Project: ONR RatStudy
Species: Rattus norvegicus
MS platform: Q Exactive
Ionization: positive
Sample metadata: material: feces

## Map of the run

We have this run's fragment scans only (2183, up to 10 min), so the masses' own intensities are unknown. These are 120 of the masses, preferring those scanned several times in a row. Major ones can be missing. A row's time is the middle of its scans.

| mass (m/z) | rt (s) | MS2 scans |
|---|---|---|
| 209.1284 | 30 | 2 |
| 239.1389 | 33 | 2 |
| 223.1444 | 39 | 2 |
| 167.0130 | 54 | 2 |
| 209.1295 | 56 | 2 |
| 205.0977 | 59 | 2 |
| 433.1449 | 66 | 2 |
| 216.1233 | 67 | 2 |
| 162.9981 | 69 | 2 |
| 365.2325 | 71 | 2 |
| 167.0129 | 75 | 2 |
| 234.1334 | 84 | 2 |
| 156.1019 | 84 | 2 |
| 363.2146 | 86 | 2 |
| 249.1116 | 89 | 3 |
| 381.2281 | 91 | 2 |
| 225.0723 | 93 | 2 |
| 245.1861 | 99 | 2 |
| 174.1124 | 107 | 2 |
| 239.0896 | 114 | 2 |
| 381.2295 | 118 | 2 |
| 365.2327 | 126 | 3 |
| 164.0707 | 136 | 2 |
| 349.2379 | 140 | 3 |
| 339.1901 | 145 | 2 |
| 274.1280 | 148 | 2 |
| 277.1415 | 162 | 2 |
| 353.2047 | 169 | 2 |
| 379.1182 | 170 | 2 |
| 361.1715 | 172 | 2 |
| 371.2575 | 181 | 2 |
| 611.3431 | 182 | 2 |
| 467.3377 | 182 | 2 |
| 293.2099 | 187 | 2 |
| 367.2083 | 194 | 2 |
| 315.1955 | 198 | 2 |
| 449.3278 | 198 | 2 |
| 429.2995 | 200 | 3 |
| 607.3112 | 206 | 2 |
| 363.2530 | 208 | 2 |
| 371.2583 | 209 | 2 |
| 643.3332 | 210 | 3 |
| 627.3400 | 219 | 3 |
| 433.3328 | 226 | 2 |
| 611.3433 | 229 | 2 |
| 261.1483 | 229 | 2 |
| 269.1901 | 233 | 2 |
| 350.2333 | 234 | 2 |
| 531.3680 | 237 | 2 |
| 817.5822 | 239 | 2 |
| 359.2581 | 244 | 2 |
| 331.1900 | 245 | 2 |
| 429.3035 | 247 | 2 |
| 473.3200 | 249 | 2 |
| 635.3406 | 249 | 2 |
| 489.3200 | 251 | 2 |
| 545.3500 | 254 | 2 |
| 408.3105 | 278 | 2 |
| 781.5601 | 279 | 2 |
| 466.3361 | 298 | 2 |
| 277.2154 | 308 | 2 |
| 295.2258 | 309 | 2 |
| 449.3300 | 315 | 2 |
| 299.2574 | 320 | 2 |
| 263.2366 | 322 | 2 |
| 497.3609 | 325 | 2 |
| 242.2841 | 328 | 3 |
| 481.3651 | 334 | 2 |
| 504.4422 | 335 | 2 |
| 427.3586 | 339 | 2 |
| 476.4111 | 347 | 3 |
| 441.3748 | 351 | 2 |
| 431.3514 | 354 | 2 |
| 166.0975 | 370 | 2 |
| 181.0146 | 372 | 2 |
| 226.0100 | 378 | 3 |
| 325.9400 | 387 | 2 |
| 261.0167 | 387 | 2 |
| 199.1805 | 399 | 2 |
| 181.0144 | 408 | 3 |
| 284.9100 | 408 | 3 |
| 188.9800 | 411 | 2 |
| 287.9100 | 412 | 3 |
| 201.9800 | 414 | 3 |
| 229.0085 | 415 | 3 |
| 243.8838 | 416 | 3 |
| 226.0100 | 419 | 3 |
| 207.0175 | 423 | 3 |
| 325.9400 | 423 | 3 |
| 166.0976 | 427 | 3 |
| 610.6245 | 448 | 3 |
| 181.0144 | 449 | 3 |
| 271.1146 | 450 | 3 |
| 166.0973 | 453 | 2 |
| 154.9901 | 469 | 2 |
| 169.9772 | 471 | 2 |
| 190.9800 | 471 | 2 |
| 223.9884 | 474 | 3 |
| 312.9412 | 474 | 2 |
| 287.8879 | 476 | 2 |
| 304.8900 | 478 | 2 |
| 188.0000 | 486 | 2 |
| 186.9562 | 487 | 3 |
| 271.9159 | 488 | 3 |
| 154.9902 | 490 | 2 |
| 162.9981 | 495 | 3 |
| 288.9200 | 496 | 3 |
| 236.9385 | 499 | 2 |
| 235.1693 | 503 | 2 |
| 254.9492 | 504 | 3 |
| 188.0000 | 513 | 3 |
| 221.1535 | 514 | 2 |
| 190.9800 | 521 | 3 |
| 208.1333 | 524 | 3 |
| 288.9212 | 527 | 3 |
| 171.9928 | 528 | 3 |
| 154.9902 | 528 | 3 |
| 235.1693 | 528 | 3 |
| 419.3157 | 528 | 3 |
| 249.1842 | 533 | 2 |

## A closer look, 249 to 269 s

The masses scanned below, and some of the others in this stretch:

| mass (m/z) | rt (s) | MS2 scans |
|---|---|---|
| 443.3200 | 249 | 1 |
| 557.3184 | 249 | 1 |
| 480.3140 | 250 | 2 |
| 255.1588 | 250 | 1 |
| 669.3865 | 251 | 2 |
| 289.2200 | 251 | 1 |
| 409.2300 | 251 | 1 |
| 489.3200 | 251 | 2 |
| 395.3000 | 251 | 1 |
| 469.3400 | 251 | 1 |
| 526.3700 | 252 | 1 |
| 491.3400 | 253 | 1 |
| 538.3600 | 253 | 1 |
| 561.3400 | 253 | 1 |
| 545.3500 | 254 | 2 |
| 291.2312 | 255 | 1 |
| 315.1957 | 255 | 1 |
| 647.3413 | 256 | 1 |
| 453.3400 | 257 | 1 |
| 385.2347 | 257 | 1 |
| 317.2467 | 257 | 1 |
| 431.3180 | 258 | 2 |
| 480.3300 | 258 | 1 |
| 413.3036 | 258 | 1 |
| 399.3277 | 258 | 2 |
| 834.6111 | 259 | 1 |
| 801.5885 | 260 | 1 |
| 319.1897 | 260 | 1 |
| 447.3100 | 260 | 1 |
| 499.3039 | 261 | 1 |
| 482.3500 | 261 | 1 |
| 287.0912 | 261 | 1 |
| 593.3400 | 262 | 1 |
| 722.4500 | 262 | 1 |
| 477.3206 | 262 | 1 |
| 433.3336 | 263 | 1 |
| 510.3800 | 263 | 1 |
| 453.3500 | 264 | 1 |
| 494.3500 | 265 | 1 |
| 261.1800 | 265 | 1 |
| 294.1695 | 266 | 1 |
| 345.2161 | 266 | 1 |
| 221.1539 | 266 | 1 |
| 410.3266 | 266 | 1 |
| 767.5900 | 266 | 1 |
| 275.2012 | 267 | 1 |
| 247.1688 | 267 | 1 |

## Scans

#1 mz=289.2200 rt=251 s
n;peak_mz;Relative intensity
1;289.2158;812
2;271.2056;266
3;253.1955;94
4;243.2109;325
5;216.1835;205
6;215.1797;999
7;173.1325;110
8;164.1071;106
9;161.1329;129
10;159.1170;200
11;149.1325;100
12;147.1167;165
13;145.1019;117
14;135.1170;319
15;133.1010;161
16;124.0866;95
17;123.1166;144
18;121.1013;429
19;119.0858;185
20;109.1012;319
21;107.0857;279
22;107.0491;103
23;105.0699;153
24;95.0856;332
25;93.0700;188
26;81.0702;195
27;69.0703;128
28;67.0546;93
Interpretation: By mass alone: 81.0702 C6H9+, 69.0703 C5H9+, 67.0546 C5H7+. No confident formula. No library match.

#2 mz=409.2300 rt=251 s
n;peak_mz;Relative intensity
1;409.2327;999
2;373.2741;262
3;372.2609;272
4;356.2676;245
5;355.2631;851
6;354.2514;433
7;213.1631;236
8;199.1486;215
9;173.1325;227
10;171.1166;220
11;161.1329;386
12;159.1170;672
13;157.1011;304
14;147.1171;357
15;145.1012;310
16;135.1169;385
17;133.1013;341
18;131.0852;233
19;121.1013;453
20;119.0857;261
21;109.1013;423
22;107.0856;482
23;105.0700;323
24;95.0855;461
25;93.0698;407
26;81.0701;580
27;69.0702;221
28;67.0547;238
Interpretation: By mass alone: 173.1325 C13H17+, 171.1166 C13H15+, 161.1329 C12H17+, 159.1170 C12H15+, 157.1011 C12H13+, 147.1171 C11H15+, 145.1012 C11H13+, 135.1169 C10H15+, 131.0852 C10H11+, 119.0857 C9H11+, 109.1013 C8H13+, 107.0856 C8H11+, 105.0700 C8H9+, 95.0855 C7H11+, 93.0698 C7H9+, 81.0701 C6H9+, 69.0702 C5H9+, 67.0547 C5H7+. No confident formula. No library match.

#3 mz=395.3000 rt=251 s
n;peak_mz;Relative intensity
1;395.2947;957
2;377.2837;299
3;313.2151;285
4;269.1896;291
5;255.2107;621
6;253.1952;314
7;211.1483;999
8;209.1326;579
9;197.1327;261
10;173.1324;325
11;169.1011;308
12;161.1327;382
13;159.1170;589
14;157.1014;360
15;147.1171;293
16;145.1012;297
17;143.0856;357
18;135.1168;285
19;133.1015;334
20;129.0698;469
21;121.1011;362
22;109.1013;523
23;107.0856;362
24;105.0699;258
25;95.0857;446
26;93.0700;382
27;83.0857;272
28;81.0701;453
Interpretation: By mass alone: 173.1324 C13H17+, 169.1011 C13H13+, 161.1327 C12H17+, 159.1170 C12H15+, 157.1014 C12H13+, 147.1171 C11H15+, 145.1012 C11H13+, 143.0856 C11H11+, 135.1168 C10H15+, 129.0698 C10H9+, 109.1013 C8H13+, 107.0856 C8H11+, 105.0699 C8H9+, 95.0857 C7H11+, 93.0700 C7H9+, 83.0857 C6H11+, 81.0701 C6H9+. Tentative formulas, best first: C20H43O7+ 0.30. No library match.

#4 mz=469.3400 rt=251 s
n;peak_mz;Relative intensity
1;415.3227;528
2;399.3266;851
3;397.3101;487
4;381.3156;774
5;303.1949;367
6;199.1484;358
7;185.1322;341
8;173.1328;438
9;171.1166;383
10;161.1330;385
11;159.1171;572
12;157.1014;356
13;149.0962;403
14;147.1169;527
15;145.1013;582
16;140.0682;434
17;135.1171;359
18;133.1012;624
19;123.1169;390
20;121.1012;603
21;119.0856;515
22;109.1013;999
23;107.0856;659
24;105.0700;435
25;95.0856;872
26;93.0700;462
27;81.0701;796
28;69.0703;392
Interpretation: By mass alone: 173.1328 C13H17+, 171.1166 C13H15+, 161.1330 C12H17+, 159.1171 C12H15+, 157.1014 C12H13+, 147.1169 C11H15+, 145.1013 C11H13+, 135.1171 C10H15+, 123.1169 C9H15+, 119.0856 C9H11+, 109.1013 C8H13+, 107.0856 C8H11+, 105.0700 C8H9+, 95.0856 C7H11+, 93.0700 C7H9+, 81.0701 C6H9+, 69.0703 C5H9+. Tentative formulas, best first: C29H45N2O3+ 0.10. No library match.

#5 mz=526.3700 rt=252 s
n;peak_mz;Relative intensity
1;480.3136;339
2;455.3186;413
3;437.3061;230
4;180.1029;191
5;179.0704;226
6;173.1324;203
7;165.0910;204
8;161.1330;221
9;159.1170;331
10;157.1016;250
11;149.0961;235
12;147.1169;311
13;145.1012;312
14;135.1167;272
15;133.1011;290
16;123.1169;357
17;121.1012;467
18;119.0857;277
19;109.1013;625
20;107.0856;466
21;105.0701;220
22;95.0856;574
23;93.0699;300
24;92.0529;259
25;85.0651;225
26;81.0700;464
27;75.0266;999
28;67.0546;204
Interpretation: By mass alone: 173.1324 C13H17+, 161.1330 C12H17+, 159.1170 C12H15+, 157.1016 C12H13+, 147.1169 C11H15+, 145.1012 C11H13+, 135.1167 C10H15+, 123.1169 C9H15+, 119.0857 C9H11+, 109.1013 C8H13+, 107.0856 C8H11+, 105.0701 C8H9+, 95.0856 C7H11+, 93.0699 C7H9+, 85.0651 C5H9O+, 81.0700 C6H9+, 67.0546 C5H7+. No confident formula. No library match.

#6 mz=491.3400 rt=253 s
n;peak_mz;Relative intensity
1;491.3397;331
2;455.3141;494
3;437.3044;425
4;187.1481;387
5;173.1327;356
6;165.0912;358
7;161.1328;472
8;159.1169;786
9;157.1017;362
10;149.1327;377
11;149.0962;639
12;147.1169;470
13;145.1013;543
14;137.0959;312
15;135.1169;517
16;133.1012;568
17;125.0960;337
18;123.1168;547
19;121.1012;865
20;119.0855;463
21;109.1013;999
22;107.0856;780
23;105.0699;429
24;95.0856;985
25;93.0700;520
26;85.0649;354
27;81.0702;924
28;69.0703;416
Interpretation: Ion formula probably C29H47O6+. Another ion of the same compound would help confirm this.
Assigned peaks:
491.3397 C29H47O6+ precursor
455.3141 C29H43O4+ loss of 2 H2O
437.3044 C29H41O3+ loss of 3 H2O
187.1481 C14H19+
173.1327 C13H17+
165.0912 C10H13O2+
161.1328 C12H17+
159.1169 C12H15+
157.1017 C12H13+
149.1327 C11H17+
149.0962 C10H13O+
147.1169 C11H15+
145.1013 C11H13+
137.0959 C9H13O+
135.1169 C10H15+
125.0960 C8H13O+
123.1168 C9H15+
119.0855 C9H11+
109.1013 C8H13+
107.0856 C8H11+
105.0699 C8H9+
95.0856 C7H11+
93.0700 C7H9+
85.0649 C5H9O+
81.0702 C6H9+
69.0703 C5H9+

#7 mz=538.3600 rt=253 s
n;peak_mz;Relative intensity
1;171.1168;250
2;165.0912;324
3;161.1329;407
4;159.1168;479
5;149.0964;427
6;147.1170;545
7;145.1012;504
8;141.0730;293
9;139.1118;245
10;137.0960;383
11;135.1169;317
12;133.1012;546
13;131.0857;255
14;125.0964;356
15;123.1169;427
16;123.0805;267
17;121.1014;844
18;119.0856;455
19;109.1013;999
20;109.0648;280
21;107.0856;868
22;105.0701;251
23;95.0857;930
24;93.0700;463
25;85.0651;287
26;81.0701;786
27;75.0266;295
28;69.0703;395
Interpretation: By mass alone: 171.1168 C13H15+, 161.1329 C12H17+, 159.1168 C12H15+, 147.1170 C11H15+, 145.1012 C11H13+, 135.1169 C10H15+, 131.0857 C10H11+, 125.0964 C8H13O+, 123.1169 C9H15+, 119.0856 C9H11+, 109.1013 C8H13+, 107.0856 C8H11+, 105.0701 C8H9+, 95.0857 C7H11+, 93.0700 C7H9+, 85.0651 C5H9O+, 81.0701 C6H9+, 69.0703 C5H9+. Tentative formulas, best first: C26H52NO10+ 0.32. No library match.

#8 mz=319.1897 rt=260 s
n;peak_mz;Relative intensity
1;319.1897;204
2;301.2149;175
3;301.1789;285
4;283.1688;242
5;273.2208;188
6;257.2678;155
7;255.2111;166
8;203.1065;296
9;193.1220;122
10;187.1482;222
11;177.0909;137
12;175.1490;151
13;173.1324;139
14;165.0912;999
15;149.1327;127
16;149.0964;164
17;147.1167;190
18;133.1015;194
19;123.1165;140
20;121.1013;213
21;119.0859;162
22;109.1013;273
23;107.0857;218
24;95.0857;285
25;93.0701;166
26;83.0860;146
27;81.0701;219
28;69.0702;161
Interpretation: Ion formula C19H27O4+; adduct and structure open.
Assigned peaks:
319.1897 C19H27O4+ precursor
301.1789 C19H25O3+ loss of H2O
283.1688 C19H23O2+ loss of 2 H2O
203.1065 C13H15O2+
193.1220 C12H17O2+
187.1482 C14H19+
177.0909 C11H13O2+
175.1490 C13H19+
173.1324 C13H17+
165.0912 C10H13O2+
149.1327 C11H17+
149.0964 C10H13O+
147.1167 C11H15+
123.1165 C9H15+
119.0859 C9H11+
109.1013 C8H13+
107.0857 C8H11+
95.0857 C7H11+
93.0701 C7H9+
83.0860 C6H11+
81.0701 C6H9+
69.0702 C5H9+

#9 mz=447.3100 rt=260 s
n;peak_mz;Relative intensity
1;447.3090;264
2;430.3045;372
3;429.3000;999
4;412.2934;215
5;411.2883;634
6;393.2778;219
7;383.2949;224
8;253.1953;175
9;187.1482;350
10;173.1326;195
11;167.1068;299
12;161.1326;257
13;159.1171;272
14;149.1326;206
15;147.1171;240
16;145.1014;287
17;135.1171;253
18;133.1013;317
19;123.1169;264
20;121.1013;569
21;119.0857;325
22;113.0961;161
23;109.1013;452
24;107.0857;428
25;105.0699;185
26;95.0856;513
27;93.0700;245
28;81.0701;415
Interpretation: Level 3: related to the [M+H-H2O]+ ion of cholic acid, CC(CCC(=O)O)C1CCC2C3C(O)CC4CC(O)CCC4(C)C3CC(O)C12C, with +C3H4O (+56.0262 Da). That gives C27H43O5+. The formula is firmer than the structure.
Assigned peaks:
447.3090 C27H43O5+ precursor
429.3000 C27H41O4+ loss of H2O
411.2883 C27H39O3+ loss of 2 H2O
393.2778 C27H37O2+ loss of 3 H2O
187.1482 C14H19+
173.1326 C13H17+
161.1326 C12H17+
159.1171 C12H15+
149.1326 C11H17+
147.1171 C11H15+
145.1014 C11H13+
135.1171 C10H15+
119.0857 C9H11+
109.1013 C8H13+
107.0857 C8H11+
105.0699 C8H9+
95.0856 C7H11+
93.0700 C7H9+
81.0701 C6H9+

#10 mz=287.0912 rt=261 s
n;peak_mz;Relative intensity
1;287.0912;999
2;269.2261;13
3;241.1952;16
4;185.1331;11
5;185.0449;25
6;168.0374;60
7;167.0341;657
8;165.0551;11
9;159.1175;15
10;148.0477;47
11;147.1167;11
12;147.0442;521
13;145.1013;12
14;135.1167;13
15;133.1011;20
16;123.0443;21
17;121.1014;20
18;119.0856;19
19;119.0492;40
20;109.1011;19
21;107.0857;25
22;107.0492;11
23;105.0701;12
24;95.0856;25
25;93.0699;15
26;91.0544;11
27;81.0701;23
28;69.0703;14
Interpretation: Putatively Sakuranetin (C16H14O5, [M+H]+): COc1cc(O)c2c(c1)OC(c1ccc(O)cc1)CC2=O.
Assigned peaks:
287.0912 C16H15O5+ precursor
167.0341 C8H7O4+
165.0551 C9H9O3+
147.0442 C9H7O2+
123.0443 C7H7O2+
119.0492 C8H7O+
107.0492 C7H7O+
91.0544 C7H7+ benzyl/tropylium

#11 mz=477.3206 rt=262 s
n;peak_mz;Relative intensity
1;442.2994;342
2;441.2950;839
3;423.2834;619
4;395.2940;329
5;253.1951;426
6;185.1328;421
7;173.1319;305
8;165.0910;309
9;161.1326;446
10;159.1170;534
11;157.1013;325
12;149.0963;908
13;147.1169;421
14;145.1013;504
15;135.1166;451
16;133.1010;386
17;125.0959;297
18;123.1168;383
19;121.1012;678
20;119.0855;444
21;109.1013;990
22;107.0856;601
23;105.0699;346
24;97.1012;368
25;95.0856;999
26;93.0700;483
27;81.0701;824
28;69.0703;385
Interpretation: Ion formula C28H45O6+; adduct and structure open.
Assigned peaks:
395.2940 C27H39O2+
253.1951 C19H25+
185.1328 C14H17+
173.1319 C13H17+
165.0910 C10H13O2+
161.1326 C12H17+
159.1170 C12H15+
157.1013 C12H13+
149.0963 C10H13O+
147.1169 C11H15+
145.1013 C11H13+
135.1166 C10H15+
125.0959 C8H13O+
123.1168 C9H15+
119.0855 C9H11+
109.1013 C8H13+
107.0856 C8H11+
105.0699 C8H9+
97.1012 C7H13+
95.0856 C7H11+
93.0700 C7H9+
81.0701 C6H9+
69.0703 C5H9+

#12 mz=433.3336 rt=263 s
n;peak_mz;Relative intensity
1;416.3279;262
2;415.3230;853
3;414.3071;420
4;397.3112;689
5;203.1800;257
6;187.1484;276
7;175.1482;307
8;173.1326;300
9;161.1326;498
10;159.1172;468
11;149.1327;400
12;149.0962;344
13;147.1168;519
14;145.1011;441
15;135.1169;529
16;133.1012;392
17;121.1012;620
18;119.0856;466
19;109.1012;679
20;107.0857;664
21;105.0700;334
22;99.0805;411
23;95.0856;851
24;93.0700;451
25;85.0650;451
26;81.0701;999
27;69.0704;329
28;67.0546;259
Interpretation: Level 3: related to the [M+H-H2O]+ ion of Deoxycholic acid, CC(CCC(=O)O)C1CCC2C3CCC4CC(O)CCC4(C)C3CC(O)C12C, with +C3H6O (+58.0419 Da). That gives C27H45O4+. Treat the relationship as a lead only.
Assigned peaks:
415.3230 C27H43O3+ loss of H2O
397.3112 C27H41O2+ loss of 2 H2O
203.1800 C15H23+
187.1484 C14H19+
175.1482 C13H19+
173.1326 C13H17+
161.1326 C12H17+
159.1172 C12H15+
149.1327 C11H17+
149.0962 C10H13O+
147.1168 C11H15+
145.1011 C11H13+
135.1169 C10H15+
119.0856 C9H11+
109.1012 C8H13+
107.0857 C8H11+
105.0700 C8H9+
95.0856 C7H11+
93.0700 C7H9+
85.0650 C5H9O+
81.0701 C6H9+
69.0704 C5H9+
67.0546 C5H7+

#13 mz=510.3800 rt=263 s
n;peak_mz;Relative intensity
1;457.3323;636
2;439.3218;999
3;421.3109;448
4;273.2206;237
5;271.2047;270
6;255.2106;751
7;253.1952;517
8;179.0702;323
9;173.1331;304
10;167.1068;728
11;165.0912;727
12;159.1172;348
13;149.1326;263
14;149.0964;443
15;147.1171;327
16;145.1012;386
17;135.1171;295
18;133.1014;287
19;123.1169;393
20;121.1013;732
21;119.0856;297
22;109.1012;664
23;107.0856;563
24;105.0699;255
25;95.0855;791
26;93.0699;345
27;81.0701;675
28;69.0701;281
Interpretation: Ion C29H52NO6+, likely [M+NH4]+ of C29H48O6; structure open. Likely class: Steroids and steroid derivatives.
Assigned peaks:
457.3323 C29H45O4+ loss of 2 H2O + NH3
439.3218 C29H43O3+
421.3109 C29H41O2+
273.2206 C19H29O+
271.2047 C19H27O+
255.2106 C19H27+
253.1952 C19H25+
179.0702 C10H11O3+
173.1331 C13H17+
167.1068 C10H15O2+
165.0912 C10H13O2+
159.1172 C12H15+
149.1326 C11H17+
149.0964 C10H13O+
147.1171 C11H15+
145.1012 C11H13+
135.1171 C10H15+
123.1169 C9H15+
119.0856 C9H11+
109.1012 C8H13+
107.0856 C8H11+
105.0699 C8H9+
95.0855 C7H11+
93.0699 C7H9+
81.0701 C6H9+
69.0701 C5H9+

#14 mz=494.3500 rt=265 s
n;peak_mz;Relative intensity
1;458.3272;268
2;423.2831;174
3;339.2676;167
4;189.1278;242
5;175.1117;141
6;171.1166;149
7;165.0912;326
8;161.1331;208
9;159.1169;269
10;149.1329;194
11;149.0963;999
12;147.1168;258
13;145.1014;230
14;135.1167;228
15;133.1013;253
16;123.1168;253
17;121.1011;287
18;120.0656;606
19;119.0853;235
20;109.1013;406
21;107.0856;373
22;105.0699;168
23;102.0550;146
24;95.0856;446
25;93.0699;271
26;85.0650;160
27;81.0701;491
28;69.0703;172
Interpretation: Precursor ion composition C28H48NO6+; no structure assigned.
Assigned peaks:
458.3272 C28H44NO4+ loss of 2 H2O
189.1278 C13H17O+
175.1117 C12H15O+
171.1166 C13H15+
165.0912 C10H13O2+
161.1331 C12H17+
159.1169 C12H15+
149.1329 C11H17+
149.0963 C10H13O+
147.1168 C11H15+
145.1014 C11H13+
135.1167 C10H15+
123.1168 C9H15+
120.0656 C4H10NO3+
119.0853 C9H11+
109.1013 C8H13+
107.0856 C8H11+
105.0699 C8H9+
102.0550 C4H8NO2+
95.0856 C7H11+
93.0699 C7H9+
85.0650 C5H9O+
81.0701 C6H9+
69.0703 C5H9+

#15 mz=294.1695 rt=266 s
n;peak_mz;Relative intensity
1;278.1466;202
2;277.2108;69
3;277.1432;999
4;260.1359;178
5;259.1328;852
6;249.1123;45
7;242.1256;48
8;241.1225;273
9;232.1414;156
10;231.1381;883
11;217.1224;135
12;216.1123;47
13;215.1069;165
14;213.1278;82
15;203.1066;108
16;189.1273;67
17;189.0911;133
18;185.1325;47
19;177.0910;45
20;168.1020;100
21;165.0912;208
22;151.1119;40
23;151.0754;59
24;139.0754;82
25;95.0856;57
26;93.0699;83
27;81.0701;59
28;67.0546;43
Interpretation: Ion C16H24NO4+, likely [M+NH4]+ of C16H20O4; structure open.
Assigned peaks:
277.1432 C16H21O4+ loss of NH3
259.1328 C16H19O3+ loss of H2O + NH3
249.1123 C14H17O4+ loss of C2H7N
241.1225 C16H17O2+ loss of 2 H2O + NH3
231.1381 C15H19O2+ loss of CH5NO2
217.1224 C14H17O2+ loss of C2H7NO2
215.1069 C14H15O2+
213.1278 C15H17O+
203.1066 C13H15O2+ loss of C3H9NO2
189.1273 C13H17O+
189.0911 C12H13O2+
185.1325 C14H17+
177.0910 C11H13O2+
168.1020 C9H14NO2+
165.0912 C10H13O2+
151.0754 C9H11O2+
139.0754 C8H11O2+
95.0856 C7H11+
93.0699 C7H9+
81.0701 C6H9+
67.0546 C5H7+
Chance of each structure for C16H20O4 [M+NH4]+:
CC1=C(C)C(=O)C(CCC2(C)CCC(=O)O2)=C(C)C1=O: 0.24
CC(=CCC1=C(C)C(=O)C(C)=C(C)C1=O)CCC(=O)O: 0.16
none of these: 0.60

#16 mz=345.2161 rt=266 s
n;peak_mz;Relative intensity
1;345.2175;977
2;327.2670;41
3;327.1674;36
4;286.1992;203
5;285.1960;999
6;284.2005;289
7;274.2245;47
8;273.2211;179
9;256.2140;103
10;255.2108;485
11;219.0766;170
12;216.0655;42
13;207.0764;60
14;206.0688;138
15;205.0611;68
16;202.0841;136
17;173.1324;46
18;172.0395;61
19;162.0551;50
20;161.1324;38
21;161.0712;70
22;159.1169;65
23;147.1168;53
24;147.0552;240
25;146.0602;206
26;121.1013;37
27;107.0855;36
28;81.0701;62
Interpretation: Best formula C20H28N2O3 as [M+H]+; not identified further.
Assigned peaks:
345.2175 C20H29N2O3+ precursor
285.1960 C18H25N2O+ loss of C2H4O2
284.2005 C19H26NO+ loss of CH3NO2
273.2211 C19H29O+ loss of CN2O2
255.2108 C19H27+ loss of CH2N2O3
219.0766 C11H11N2O3+
216.0655 C12H10NO3+
207.0764 C10H11N2O3+
206.0688 C10H10N2O3+•
205.0611 C10H9N2O3+
173.1324 C13H17+
172.0395 C10H6NO2+
162.0551 C9H8NO2+
161.0712 C9H9N2O+
159.1169 C12H15+
147.1168 C11H15+
147.0552 C8H7N2O+
146.0602 C9H8NO+
81.0701 C6H9+

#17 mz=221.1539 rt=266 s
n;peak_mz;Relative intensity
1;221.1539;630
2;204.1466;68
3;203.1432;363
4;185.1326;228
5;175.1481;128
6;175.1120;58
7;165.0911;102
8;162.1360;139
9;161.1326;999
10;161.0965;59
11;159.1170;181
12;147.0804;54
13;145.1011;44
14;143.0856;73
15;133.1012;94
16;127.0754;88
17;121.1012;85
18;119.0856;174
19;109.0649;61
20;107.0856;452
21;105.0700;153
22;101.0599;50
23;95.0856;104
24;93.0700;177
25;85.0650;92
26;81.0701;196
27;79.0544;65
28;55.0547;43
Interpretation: Ion formula C14H21O2+; adduct and structure open.
Assigned peaks:
221.1539 C14H21O2+ precursor
203.1432 C14H19O+ loss of H2O
185.1326 C14H17+ loss of 2 H2O
175.1481 C13H19+ loss of CH2O2
175.1120 C12H15O+ loss of C2H6O
165.0911 C10H13O2+ loss of C4H8
161.1326 C12H17+ loss of C2H4O2
161.0965 C11H13O+ loss of C3H8O
159.1170 C12H15+ loss of C2H6O2
147.0804 C10H11O+ loss of C4H10O
145.1011 C11H13+ loss of C3H8O2
143.0856 C11H11+
127.0754 C7H11O2+ loss of C7H10
119.0856 C9H11+
109.0649 C7H9O+
107.0856 C8H11+
105.0700 C8H9+
101.0599 C5H9O2+
95.0856 C7H11+
93.0700 C7H9+
85.0650 C5H9O+
81.0701 C6H9+
79.0544 C6H7+
55.0547 C4H7+

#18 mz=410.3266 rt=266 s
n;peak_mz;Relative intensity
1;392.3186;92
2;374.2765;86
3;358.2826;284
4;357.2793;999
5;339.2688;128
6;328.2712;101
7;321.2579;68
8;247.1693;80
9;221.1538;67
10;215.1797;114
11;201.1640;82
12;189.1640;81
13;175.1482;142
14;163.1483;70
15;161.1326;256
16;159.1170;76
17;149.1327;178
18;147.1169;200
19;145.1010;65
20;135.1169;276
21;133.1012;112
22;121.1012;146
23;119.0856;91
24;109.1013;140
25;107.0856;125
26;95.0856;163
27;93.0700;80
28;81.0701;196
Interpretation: Tentative: Deoxycholic acid (C24H40O4, [M+NH4]+), CC(CCC(=O)O)C1CCC2C3CCC4CC(O)CCC4(C)C3CC(O)C12C, or a close isomer. Alternative with the same formula: ChenoDeoxyCholic acid (CC(CCC(=O)O)C1CCC2C3C(O)CC4CC(O)CCC4(C)C3CCC12C).
Assigned peaks:
357.2793 C24H37O2+ loss of 2 H2O + NH3
339.2688 C24H35O+
321.2579 C24H33+
221.1538 C14H21O2+
215.1797 C16H23+
201.1640 C15H21+
189.1640 C14H21+
175.1482 C13H19+
163.1483 C12H19+
161.1326 C12H17+
159.1170 C12H15+
149.1327 C11H17+
147.1169 C11H15+
145.1010 C11H13+
135.1169 C10H15+
119.0856 C9H11+
109.1013 C8H13+
107.0856 C8H11+
95.0856 C7H11+
93.0700 C7H9+
81.0701 C6H9+

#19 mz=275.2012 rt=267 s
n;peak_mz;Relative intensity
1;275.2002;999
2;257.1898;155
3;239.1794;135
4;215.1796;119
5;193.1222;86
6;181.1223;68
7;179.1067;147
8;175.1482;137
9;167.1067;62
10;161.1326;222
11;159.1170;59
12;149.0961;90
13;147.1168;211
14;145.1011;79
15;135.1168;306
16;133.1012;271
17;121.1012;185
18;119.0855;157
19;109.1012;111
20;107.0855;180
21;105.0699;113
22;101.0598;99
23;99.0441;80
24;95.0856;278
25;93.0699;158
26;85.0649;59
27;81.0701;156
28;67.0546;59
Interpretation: Ion formula C18H27O2+; adduct and structure open.
Assigned peaks:
275.2002 C18H27O2+ precursor
257.1898 C18H25O+ loss of H2O
239.1794 C18H23+ loss of 2 H2O
215.1796 C16H23+ loss of C2H4O2
193.1222 C12H17O2+ loss of C6H10
181.1223 C11H17O2+ loss of C7H10
179.1067 C11H15O2+ loss of C7H12
175.1482 C13H19+
167.1067 C10H15O2+
161.1326 C12H17+
159.1170 C12H15+
149.0961 C10H13O+
147.1168 C11H15+
145.1011 C11H13+
135.1168 C10H15+
119.0855 C9H11+
109.1012 C8H13+
107.0855 C8H11+
105.0699 C8H9+
101.0598 C5H9O2+
99.0441 C5H7O2+
95.0856 C7H11+
93.0699 C7H9+
85.0649 C5H9O+
81.0701 C6H9+
67.0546 C5H7+

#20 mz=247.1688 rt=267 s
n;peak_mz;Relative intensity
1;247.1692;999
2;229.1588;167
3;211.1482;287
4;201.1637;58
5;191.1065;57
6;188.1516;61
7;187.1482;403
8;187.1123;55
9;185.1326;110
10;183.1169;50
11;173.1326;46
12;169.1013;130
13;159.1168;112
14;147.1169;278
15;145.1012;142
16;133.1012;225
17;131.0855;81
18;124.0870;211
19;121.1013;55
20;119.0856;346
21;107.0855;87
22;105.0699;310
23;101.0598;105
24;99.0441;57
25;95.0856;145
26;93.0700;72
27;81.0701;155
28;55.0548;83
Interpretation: Ion formula C16H23O2+; adduct and structure open.
Assigned peaks:
247.1692 C16H23O2+ precursor
229.1588 C16H21O+ loss of H2O
211.1482 C16H19+ loss of 2 H2O
201.1637 C15H21+ loss of CH2O2
191.1065 C12H15O2+ loss of C4H8
187.1482 C14H19+ loss of C2H4O2
187.1123 C13H15O+ loss of C3H8O
185.1326 C14H17+ loss of C2H6O2
183.1169 C14H15+
173.1326 C13H17+ loss of C3H6O2
169.1013 C13H13+
159.1168 C12H15+ loss of C4H8O2
147.1169 C11H15+
145.1012 C11H13+
131.0855 C10H11+
119.0856 C9H11+
107.0855 C8H11+
105.0699 C8H9+
101.0598 C5H9O2+
99.0441 C5H7O2+
95.0856 C7H11+
93.0700 C7H9+
81.0701 C6H9+
55.0548 C4H7+

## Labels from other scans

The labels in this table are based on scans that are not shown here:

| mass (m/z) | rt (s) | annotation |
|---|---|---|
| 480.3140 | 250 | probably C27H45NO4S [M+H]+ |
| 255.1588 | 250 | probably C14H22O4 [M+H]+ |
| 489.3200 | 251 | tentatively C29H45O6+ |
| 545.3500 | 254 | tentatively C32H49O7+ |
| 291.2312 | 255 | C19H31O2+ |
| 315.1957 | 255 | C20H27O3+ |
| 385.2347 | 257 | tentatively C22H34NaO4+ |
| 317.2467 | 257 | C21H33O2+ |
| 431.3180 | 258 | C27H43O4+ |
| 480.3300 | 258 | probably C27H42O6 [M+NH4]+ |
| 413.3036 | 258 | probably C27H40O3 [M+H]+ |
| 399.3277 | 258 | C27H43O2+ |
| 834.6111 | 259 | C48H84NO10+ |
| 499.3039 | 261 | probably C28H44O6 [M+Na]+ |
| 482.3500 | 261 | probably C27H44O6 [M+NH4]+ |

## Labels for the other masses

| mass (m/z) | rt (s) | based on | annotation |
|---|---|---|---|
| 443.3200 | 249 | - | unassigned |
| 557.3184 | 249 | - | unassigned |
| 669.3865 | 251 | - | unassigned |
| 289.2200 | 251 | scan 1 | unassigned |
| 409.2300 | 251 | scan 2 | unassigned |
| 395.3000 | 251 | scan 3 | unassigned |
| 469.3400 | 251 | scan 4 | unassigned |
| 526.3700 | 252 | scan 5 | unassigned |
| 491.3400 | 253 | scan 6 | tentatively C29H47O6+ |
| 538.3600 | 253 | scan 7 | unassigned |
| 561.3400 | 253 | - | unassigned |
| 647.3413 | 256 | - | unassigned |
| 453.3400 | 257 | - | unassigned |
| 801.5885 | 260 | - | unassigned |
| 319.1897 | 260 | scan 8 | C19H27O4+ |
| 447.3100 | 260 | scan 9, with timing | probably [M+H-H2O]+ of the molecule that gives 482.3500 (C27H44O6) |
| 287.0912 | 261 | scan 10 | putatively Sakuranetin, C16H14O5 [M+H]+ |
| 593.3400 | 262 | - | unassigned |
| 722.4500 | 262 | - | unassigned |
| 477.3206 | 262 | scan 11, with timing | probably [M+H]+ of the molecule that gives 499.3039 (C28H44O6) |
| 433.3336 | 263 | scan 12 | C27H45O4+ |
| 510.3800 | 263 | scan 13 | probably C29H48O6 [M+NH4]+ |
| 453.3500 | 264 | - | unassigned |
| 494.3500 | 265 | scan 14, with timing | probably [M+NH4]+ of the molecule that gives 499.3039 (C28H44O6) |
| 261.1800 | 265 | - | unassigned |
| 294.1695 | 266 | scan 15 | probably C16H20O4 [M+NH4]+ |
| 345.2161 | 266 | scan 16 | probably C20H28N2O3 [M+H]+ |
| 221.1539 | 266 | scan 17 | C14H21O2+ |
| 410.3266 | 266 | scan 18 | tentatively Deoxycholic acid or an isomer, C24H40O4 [M+NH4]+ |
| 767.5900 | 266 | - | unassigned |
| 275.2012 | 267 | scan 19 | C18H27O2+ |
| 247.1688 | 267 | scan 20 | C16H23O2+ |

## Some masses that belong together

- At 261 s, 3 masses probably come from one molecule, C28H44O6: 499.3039 [M+Na]+, 477.3206 [M+H]+ and 494.3500 [M+NH4]+.
- At 261 s, 2 masses probably come from one molecule, C27H44O6: 482.3500 [M+NH4]+ and 447.3100 [M+H-H2O]+.